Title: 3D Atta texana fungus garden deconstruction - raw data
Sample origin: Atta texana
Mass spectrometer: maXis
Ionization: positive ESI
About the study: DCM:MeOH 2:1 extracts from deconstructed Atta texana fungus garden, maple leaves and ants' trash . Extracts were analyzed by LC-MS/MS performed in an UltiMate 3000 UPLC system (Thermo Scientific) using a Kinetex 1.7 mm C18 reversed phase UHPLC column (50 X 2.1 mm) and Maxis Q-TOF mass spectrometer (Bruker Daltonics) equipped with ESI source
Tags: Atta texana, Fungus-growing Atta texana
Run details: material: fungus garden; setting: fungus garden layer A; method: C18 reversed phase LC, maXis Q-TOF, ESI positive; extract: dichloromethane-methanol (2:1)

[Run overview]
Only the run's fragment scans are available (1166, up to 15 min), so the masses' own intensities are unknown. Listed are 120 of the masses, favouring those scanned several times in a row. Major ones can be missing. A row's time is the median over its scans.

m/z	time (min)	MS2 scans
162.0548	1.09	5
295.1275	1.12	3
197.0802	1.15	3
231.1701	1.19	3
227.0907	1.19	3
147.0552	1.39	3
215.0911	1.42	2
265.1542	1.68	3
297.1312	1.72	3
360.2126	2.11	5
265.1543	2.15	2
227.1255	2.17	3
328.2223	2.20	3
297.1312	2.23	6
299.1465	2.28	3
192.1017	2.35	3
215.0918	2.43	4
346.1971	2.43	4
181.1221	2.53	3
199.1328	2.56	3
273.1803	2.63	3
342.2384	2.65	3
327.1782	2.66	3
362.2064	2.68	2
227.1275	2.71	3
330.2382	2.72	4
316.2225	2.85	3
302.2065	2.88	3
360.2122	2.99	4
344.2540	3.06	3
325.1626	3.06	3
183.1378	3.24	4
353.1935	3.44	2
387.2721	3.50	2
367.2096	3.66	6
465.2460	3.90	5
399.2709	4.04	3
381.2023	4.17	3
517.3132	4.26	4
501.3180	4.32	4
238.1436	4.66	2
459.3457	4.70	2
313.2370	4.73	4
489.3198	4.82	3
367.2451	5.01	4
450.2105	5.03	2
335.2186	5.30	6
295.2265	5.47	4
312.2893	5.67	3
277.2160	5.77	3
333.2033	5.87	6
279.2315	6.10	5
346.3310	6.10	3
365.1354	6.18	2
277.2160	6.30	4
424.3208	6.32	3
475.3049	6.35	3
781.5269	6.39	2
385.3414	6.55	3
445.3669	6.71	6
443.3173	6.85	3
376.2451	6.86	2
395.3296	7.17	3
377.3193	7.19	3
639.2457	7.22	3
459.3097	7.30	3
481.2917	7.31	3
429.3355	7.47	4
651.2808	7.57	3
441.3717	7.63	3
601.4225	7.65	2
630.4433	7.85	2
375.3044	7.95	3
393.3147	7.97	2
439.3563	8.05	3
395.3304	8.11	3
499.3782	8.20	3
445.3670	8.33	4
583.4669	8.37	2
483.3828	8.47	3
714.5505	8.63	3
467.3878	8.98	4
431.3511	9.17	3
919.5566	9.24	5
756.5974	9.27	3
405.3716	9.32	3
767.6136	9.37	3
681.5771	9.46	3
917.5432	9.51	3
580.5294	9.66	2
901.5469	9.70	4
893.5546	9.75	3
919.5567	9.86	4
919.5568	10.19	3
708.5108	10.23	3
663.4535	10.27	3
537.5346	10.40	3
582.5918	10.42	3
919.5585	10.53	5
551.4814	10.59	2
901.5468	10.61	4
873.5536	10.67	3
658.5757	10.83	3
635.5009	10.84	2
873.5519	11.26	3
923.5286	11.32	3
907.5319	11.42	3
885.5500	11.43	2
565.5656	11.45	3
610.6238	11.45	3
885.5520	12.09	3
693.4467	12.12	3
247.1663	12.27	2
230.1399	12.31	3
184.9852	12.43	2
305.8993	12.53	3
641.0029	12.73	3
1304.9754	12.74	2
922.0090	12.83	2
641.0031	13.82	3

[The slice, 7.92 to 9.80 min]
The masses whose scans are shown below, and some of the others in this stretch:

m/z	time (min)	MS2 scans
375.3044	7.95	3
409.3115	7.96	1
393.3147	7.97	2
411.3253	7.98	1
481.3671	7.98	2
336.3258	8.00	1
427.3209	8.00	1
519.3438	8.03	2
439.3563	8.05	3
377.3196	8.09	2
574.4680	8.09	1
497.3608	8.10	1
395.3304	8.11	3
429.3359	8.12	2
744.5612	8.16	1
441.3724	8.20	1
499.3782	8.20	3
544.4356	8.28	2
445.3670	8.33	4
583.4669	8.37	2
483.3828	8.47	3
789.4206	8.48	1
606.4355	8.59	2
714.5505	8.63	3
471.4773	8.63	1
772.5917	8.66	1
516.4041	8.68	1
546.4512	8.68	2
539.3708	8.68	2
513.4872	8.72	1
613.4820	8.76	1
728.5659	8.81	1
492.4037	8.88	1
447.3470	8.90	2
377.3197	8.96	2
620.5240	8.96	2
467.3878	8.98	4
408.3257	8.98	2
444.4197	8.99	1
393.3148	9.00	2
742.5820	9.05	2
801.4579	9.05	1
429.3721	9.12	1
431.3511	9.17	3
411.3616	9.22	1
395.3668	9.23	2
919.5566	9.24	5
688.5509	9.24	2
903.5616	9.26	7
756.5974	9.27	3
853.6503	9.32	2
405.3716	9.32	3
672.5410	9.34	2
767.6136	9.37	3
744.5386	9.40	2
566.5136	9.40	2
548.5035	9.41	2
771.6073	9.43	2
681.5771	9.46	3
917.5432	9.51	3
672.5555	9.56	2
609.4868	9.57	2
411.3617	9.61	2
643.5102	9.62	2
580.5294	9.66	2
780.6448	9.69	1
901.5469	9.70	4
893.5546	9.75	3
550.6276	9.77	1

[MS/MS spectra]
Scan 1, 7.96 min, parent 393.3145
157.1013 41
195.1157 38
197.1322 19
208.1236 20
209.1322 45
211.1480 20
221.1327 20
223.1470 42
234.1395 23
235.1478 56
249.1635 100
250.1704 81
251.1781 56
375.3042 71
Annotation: Best ion formula, uncertain: C28H41O+.
Peaks: m/z 157.1013 C12H13+; m/z 195.1157 C15H15+; m/z 197.1322 C15H17+; m/z 208.1236 C16H16+•; m/z 209.1322 C16H17+; m/z 211.1480 C16H19+; m/z 221.1327 C17H17+; m/z 223.1470 C17H19+; m/z 234.1395 C18H18+•; m/z 235.1478 C18H19+; m/z 249.1635 C19H21+; m/z 250.1704 C19H22+•; m/z 251.1781 C19H23+; m/z 375.3042 C28H39+ (H2O lost)

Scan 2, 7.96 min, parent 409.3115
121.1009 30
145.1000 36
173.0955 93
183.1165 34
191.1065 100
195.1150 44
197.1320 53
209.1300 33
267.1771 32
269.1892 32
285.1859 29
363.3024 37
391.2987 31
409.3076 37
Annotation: The ion is C28H41O2+.
Peaks: m/z 173.0955 C12H13O+; m/z 183.1165 C14H15+; m/z 191.1065 C12H15O2+; m/z 197.1320 C15H17+; m/z 269.1892 C19H25O+; m/z 285.1859 C19H25O2+; m/z 363.3024 C27H39+ (CH2O2 lost); m/z 391.2987 C28H39O+ (H2O lost); m/z 409.3076 C28H41O2+ precursor

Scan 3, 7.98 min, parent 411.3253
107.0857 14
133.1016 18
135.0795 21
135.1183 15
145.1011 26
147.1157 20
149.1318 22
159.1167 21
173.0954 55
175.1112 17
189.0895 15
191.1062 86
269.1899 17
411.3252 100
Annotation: Ion C28H43O2+, likely [M+H]+ of C28H42O2; structure open. Likely class: Steroids and steroid derivatives.
Peaks: m/z 107.0857 C8H11+; m/z 135.0795 C9H11O+; m/z 149.1318 C11H17+; m/z 159.1167 C12H15+; m/z 173.0954 C12H13O+; m/z 175.1112 C12H15O+; m/z 191.1062 C12H15O2+; m/z 269.1899 C19H25O+; m/z 411.3252 C28H43O2+ precursor
Chance of each structure for C28H42O2 [M+H]+: CC(C)C(C)C=CC(C)C1CCC2C3=C(CCC21C)C1(C)CCC(O)CC1=CC3=O (21%); not listed (79%)

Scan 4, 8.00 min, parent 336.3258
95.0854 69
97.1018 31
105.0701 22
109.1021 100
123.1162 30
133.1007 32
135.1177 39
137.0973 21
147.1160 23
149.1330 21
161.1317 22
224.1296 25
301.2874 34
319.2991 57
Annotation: The ion is C22H42NO+.
Peaks: m/z 95.0854 C7H11+; m/z 97.1018 C7H13+; m/z 105.0701 C8H9+; m/z 109.1021 C8H13+; m/z 123.1162 C9H15+; m/z 135.1177 C10H15+; m/z 147.1160 C11H15+; m/z 149.1330 C11H17+; m/z 161.1317 C12H17+; m/z 301.2874 C22H37+ (H2O + NH3 lost); m/z 319.2991 C22H39O+ (NH3 lost)

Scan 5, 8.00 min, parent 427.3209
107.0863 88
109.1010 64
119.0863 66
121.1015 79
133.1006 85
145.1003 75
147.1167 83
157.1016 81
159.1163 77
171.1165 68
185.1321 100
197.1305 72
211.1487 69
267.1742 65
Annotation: The ion is C28H43O3+.
Peaks: m/z 107.0863 C8H11+; m/z 109.1010 C8H13+; m/z 119.0863 C9H11+; m/z 147.1167 C11H15+; m/z 157.1016 C12H13+; m/z 159.1163 C12H15+; m/z 171.1165 C13H15+; m/z 185.1321 C14H17+; m/z 211.1487 C16H19+; m/z 267.1742 C19H23O+

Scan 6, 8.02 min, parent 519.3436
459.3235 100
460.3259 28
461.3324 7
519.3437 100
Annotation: The ion is C32H48NaO4+. Another ion of the same compound would help confirm this.
Peaks: m/z 459.3235 C30H44NaO2+ (C2H4O2 lost); m/z 519.3437 C32H48NaO4+ precursor

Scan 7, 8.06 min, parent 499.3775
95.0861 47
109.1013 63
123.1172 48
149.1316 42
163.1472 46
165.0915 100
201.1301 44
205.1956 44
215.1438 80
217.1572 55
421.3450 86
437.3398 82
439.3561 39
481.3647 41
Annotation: The ion is C32H51O4+.
Peaks: m/z 95.0861 C7H11+; m/z 109.1013 C8H13+; m/z 123.1172 C9H15+; m/z 149.1316 C11H17+; m/z 163.1472 C12H19+; m/z 165.0915 C10H13O2+; m/z 205.1956 C15H25+; m/z 215.1438 C15H19O+; m/z 421.3450 C30H45O+ (C2H6O3 lost); m/z 437.3398 C30H45O2+ (C2H6O2 lost); m/z 439.3561 C30H47O2+ (C2H4O2 lost); m/z 481.3647 C32H49O3+ (H2O lost)

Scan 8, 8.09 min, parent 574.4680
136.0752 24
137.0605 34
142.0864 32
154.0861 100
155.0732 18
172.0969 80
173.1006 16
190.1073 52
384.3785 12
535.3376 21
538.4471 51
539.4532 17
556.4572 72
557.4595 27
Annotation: Best ion formula, uncertain: C32H64NO7+.
Peaks: m/z 136.0752 C8H10NO+; m/z 137.0605 C8H9O2+; m/z 142.0864 C7H12NO2+; m/z 154.0861 C8H12NO2+; m/z 155.0732 C11H9N+•; m/z 172.0969 C8H14NO3+; m/z 190.1073 C8H16NO4+; m/z 538.4471 C32H60NO5+ (2 H2O lost); m/z 556.4572 C32H62NO6+ (H2O lost)

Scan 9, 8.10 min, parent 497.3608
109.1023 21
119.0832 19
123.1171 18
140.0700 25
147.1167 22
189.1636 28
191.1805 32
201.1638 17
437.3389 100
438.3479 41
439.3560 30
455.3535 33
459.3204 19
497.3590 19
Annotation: The ion is C32H49O4+.
Peaks: m/z 123.1171 C9H15+; m/z 147.1167 C11H15+; m/z 189.1636 C14H21+; m/z 201.1638 C15H21+; m/z 437.3389 C30H45O2+ (C2H4O2 lost); m/z 438.3479 C30H46O2+•; m/z 439.3560 C30H47O2+ (C2H2O2 lost); m/z 455.3535 C30H47O3+ (C2H2O lost); m/z 497.3590 C32H49O4+ precursor

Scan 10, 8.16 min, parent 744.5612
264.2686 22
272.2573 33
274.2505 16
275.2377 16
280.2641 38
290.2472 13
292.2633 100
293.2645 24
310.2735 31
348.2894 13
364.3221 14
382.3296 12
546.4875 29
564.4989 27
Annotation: Lipid HexCer 35:2;O4 (C41H77NO10, [M+H]+); chains and positions are not fixed.
Peaks: m/z 264.2686 C18H34N+; m/z 272.2573 C16H34NO2+; m/z 275.2377 C19H31O+; m/z 280.2641 C18H34NO+; m/z 290.2472 C19H32NO+; m/z 292.2633 C19H34NO+; m/z 310.2735 C19H36NO2+; m/z 348.2894 C22H38NO2+; m/z 364.3221 C23H42NO2+; m/z 382.3296 C23H44NO3+; m/z 546.4875 C35H64NO3+; m/z 564.4989 C35H66NO4+

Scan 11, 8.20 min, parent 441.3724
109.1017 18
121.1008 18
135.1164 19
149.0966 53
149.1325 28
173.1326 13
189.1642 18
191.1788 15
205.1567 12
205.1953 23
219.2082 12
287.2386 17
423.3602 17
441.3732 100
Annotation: Ion C30H49O2+, likely [M+H]+ of C30H48O2; structure open. Likely class: Prenol lipids.
Peaks: m/z 109.1017 C8H13+; m/z 135.1164 C10H15+; m/z 149.0966 C10H13O+; m/z 149.1325 C11H17+; m/z 173.1326 C13H17+; m/z 189.1642 C14H21+; m/z 191.1788 C14H23+; m/z 205.1953 C15H25+; m/z 423.3602 C30H47O+ (H2O lost); m/z 441.3732 C30H49O2+ precursor

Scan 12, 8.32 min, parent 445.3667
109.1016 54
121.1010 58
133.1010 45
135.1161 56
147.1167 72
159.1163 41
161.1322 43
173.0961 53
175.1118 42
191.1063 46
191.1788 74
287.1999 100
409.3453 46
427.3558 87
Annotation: The ion is C29H49O3+.
Peaks: m/z 109.1016 C8H13+; m/z 135.1161 C10H15+; m/z 147.1167 C11H15+; m/z 159.1163 C12H15+; m/z 161.1322 C12H17+; m/z 173.0961 C12H13O+; m/z 175.1118 C12H15O+; m/z 191.1063 C12H15O2+; m/z 191.1788 C14H23+; m/z 287.1999 C19H27O2+; m/z 409.3453 C29H45O+ (2 H2O lost); m/z 427.3558 C29H47O2+ (H2O lost)

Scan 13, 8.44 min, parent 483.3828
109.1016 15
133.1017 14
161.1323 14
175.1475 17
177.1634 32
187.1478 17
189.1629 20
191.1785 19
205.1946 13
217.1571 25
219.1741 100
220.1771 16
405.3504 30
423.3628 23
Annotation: Ion C32H51O3+, likely [M+H]+ of C32H50O3; structure open. Likely class: Prenol lipids.
Peaks: m/z 109.1016 C8H13+; m/z 161.1323 C12H17+; m/z 175.1475 C13H19+; m/z 177.1634 C13H21+; m/z 187.1478 C14H19+; m/z 189.1629 C14H21+; m/z 191.1785 C14H23+; m/z 205.1946 C15H25+; m/z 219.1741 C15H23O+; m/z 405.3504 C30H45+ (C2H6O3 lost); m/z 423.3628 C30H47O+ (C2H4O2 lost)

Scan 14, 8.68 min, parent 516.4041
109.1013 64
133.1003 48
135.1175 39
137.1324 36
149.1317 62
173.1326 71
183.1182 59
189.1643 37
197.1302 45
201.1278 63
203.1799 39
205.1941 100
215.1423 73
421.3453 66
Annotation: Ion C32H54NO4+, likely [M+NH4]+ of C32H50O4; structure open.
Peaks: m/z 109.1013 C8H13+; m/z 135.1175 C10H15+; m/z 137.1324 C10H17+; m/z 149.1317 C11H17+; m/z 173.1326 C13H17+; m/z 189.1643 C14H21+; m/z 201.1278 C14H17O+; m/z 203.1799 C15H23+; m/z 205.1941 C15H25+; m/z 215.1423 C15H19O+; m/z 421.3453 C30H45O+

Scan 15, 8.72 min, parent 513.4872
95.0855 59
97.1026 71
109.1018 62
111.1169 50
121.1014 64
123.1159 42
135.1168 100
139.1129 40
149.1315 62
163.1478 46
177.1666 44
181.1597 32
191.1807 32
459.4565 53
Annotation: Best ion formula, uncertain: C32H65O4+.
Peaks: m/z 95.0855 C7H11+; m/z 109.1018 C8H13+; m/z 111.1169 C8H15+; m/z 123.1159 C9H15+; m/z 135.1168 C10H15+; m/z 149.1315 C11H17+; m/z 163.1478 C12H19+; m/z 459.4565 C32H59O+ (3 H2O lost)

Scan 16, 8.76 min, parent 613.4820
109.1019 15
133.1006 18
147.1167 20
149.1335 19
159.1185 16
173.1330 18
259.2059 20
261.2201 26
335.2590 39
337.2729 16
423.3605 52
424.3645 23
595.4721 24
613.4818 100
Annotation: Ion C39H65O5+, likely [M+H]+ of C39H64O5; structure open. Likely class: Glycerolipids.
Peaks: m/z 109.1019 C8H13+; m/z 147.1167 C11H15+; m/z 173.1330 C13H17+; m/z 259.2059 C18H27O+; m/z 261.2201 C18H29O+; m/z 335.2590 C21H35O3+; m/z 337.2729 C21H37O3+; m/z 423.3605 C30H47O+; m/z 595.4721 C39H63O4+ (H2O lost); m/z 613.4818 C39H65O5+ precursor

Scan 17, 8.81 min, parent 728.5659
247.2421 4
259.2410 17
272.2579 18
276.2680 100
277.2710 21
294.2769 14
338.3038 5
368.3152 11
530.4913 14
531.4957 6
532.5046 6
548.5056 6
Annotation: Lipid HexCer 35:2;O3 (C41H77NO9, [M+H]+); chains and positions are not fixed.
Peaks: m/z 247.2421 C18H31+; m/z 259.2410 C19H31+; m/z 272.2579 C16H34NO2+; m/z 276.2680 C19H34N+; m/z 338.3038 C21H40NO2+; m/z 368.3152 C22H42NO3+; m/z 530.4913 C35H64NO2+; m/z 548.5056 C35H66NO3+

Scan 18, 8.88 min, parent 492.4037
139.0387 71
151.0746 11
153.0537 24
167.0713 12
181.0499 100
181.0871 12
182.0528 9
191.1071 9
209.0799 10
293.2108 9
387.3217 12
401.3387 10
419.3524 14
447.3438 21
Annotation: Best ion formula, uncertain: C30H54NO4+.
Peaks: m/z 139.0387 C7H7O3+; m/z 151.0746 C9H11O2+; m/z 153.0537 C8H9O3+; m/z 181.0499 C9H9O4+; m/z 191.1071 C12H15O2+; m/z 209.0799 C11H13O4+; m/z 293.2108 C18H29O3+; m/z 419.3524 C27H47O3+ (C3H7NO lost)

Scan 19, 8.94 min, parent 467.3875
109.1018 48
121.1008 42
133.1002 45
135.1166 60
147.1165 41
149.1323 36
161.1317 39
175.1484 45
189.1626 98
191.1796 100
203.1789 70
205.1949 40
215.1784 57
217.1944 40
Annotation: The ion is C32H51O2+. Likely class: Prenol lipids.
Peaks: m/z 109.1018 C8H13+; m/z 135.1166 C10H15+; m/z 147.1165 C11H15+; m/z 149.1323 C11H17+; m/z 161.1317 C12H17+; m/z 175.1484 C13H19+; m/z 189.1626 C14H21+; m/z 191.1796 C14H23+; m/z 203.1789 C15H23+; m/z 205.1949 C15H25+; m/z 215.1784 C16H23+; m/z 217.1944 C16H25+

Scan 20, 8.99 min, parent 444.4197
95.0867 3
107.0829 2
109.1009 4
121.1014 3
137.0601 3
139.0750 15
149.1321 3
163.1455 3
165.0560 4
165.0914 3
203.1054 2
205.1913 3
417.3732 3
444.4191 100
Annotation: Best ion formula, uncertain: C30H54NO+. This scan alone may not settle the call.

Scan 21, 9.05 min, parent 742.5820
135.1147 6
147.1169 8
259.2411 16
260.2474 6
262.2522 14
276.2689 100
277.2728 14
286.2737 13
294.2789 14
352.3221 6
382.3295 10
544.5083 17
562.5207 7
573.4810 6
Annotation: Lipid HexCer 36:2;O3 (C42H79NO9, [M+H]+); chains and positions are not fixed.
Peaks: m/z 147.1169 C11H15+; m/z 259.2411 C19H31+; m/z 262.2522 C18H32N+; m/z 276.2689 C19H34N+; m/z 286.2737 C17H36NO2+; m/z 294.2789 C19H36NO+; m/z 352.3221 C22H42NO2+; m/z 382.3295 C23H44NO3+; m/z 544.5083 C36H66NO2+; m/z 562.5207 C36H68NO3+

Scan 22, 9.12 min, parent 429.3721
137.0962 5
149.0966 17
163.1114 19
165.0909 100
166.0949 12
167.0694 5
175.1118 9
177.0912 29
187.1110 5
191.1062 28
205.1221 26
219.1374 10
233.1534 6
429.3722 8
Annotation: The ion is C29H49O2+. Likely class: Prenol lipids. May be an in-source fragment.
Peaks: m/z 137.0962 C9H13O+; m/z 149.0966 C10H13O+; m/z 163.1114 C11H15O+; m/z 165.0909 C10H13O2+; m/z 175.1118 C12H15O+; m/z 177.0912 C11H13O2+; m/z 187.1110 C13H15O+; m/z 191.1062 C12H15O2+; m/z 205.1221 C13H17O2+; m/z 219.1374 C14H19O2+; m/z 233.1534 C15H21O2+; m/z 429.3722 C29H49O2+ precursor

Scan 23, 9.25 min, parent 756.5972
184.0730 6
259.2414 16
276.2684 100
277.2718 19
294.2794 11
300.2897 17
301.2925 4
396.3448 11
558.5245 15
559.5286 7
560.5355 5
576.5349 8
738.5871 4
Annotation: Ion C43H82NO9+, likely [M+H]+ of C43H81NO9; structure open. Likely class: Sphingolipids.
Peaks: m/z 259.2414 C19H31+; m/z 276.2684 C19H34N+; m/z 294.2794 C19H36NO+; m/z 300.2897 C18H38NO2+; m/z 558.5245 C37H68NO2+; m/z 576.5349 C37H70NO3+; m/z 738.5871 C43H80NO8+ (H2O lost)

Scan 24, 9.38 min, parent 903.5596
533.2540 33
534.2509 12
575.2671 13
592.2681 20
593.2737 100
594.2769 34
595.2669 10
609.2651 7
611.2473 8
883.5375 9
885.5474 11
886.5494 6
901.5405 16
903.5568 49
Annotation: Ion C55H75N4O7+, likely [M+H]+ of C55H74N4O7; structure open. Likely class: Tetrapyrroles and derivatives.
Peaks: m/z 575.2671 C35H35N4O4+; m/z 592.2681 C37H38NO6+; m/z 593.2737 C35H37N4O5+; m/z 595.2669 C37H39O7+; m/z 611.2473 C34H35N4O7+; m/z 885.5474 C55H73N4O6+ (H2O lost); m/z 903.5568 C55H75N4O7+ precursor

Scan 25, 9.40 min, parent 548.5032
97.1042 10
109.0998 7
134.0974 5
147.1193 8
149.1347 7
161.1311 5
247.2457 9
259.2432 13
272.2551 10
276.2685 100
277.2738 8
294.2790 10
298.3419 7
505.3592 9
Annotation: Probably Cer 35:3;O2, C35H65NO3, as [M+H]+.
Peaks: m/z 276.2685 C19H34N+; m/z 294.2790 C19H36NO+

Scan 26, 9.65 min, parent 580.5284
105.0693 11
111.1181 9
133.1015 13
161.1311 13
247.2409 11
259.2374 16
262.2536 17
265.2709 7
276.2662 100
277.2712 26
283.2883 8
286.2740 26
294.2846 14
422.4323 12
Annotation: Best ion formula, uncertain: C36H70NO4+.

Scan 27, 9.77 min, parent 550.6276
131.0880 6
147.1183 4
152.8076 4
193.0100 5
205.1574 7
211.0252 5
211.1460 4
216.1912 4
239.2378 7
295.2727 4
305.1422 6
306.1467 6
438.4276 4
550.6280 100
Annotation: Best ion formula, uncertain: C38H80N+.

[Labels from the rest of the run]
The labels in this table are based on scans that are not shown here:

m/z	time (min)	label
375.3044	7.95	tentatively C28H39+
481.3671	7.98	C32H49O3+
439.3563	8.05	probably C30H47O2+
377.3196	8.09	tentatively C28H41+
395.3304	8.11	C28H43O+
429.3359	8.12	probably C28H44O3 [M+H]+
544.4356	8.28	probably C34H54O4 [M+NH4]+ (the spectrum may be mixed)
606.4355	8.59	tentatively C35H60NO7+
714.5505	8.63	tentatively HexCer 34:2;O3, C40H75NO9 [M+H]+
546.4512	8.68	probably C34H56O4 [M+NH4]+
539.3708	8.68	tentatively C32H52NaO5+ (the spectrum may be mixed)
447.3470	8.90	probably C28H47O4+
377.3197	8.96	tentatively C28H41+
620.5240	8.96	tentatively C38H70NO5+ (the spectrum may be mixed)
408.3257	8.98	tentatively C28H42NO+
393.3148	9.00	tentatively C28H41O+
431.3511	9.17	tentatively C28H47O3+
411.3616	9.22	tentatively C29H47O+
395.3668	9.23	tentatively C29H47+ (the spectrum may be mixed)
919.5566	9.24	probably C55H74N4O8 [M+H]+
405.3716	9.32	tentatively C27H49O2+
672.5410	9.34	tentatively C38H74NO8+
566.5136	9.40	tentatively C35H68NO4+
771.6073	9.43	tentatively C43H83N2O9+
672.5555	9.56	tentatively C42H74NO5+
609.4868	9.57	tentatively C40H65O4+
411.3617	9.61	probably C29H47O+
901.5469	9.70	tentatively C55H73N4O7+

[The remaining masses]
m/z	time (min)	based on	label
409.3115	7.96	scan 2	C28H41O2+
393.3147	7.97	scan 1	tentatively C28H41O+
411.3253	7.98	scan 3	probably C28H42O2 [M+H]+
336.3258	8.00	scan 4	C22H42NO+
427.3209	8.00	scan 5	C28H43O3+
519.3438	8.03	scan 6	probably C32H48NaO4+
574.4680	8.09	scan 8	tentatively C32H64NO7+
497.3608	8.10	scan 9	C32H49O4+
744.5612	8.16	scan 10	HexCer 35:2;O4, C41H77NO10 [M+H]+
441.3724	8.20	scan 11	probably C30H48O2 [M+H]+
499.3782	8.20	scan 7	C32H51O4+
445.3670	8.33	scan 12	C29H49O3+
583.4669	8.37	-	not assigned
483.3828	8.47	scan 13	probably C32H50O3 [M+H]+
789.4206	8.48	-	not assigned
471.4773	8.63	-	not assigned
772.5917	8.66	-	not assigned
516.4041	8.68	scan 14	probably C32H50O4 [M+NH4]+
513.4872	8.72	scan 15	tentatively C32H65O4+
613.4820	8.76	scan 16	probably C39H64O5 [M+H]+
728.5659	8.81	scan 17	HexCer 35:2;O3, C41H77NO9 [M+H]+
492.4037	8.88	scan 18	tentatively C30H54NO4+
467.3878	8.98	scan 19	C32H51O2+
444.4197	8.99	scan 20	tentatively C30H54NO+
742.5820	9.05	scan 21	HexCer 36:2;O3, C42H79NO9 [M+H]+
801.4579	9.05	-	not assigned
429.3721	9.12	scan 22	C29H49O2+
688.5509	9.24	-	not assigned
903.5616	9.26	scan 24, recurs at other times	probably C55H74N4O7 [M+H]+ (perhaps background, or a peak's tail)
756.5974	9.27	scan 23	probably C43H81NO9 [M+H]+
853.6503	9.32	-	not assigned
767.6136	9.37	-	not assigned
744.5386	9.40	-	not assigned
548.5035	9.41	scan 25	likely Cer 35:3;O2, C35H65NO3 [M+H]+
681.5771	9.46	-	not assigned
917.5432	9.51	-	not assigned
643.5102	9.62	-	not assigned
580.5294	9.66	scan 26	tentatively C36H70NO4+
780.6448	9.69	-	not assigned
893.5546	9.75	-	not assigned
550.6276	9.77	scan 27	tentatively C38H80N+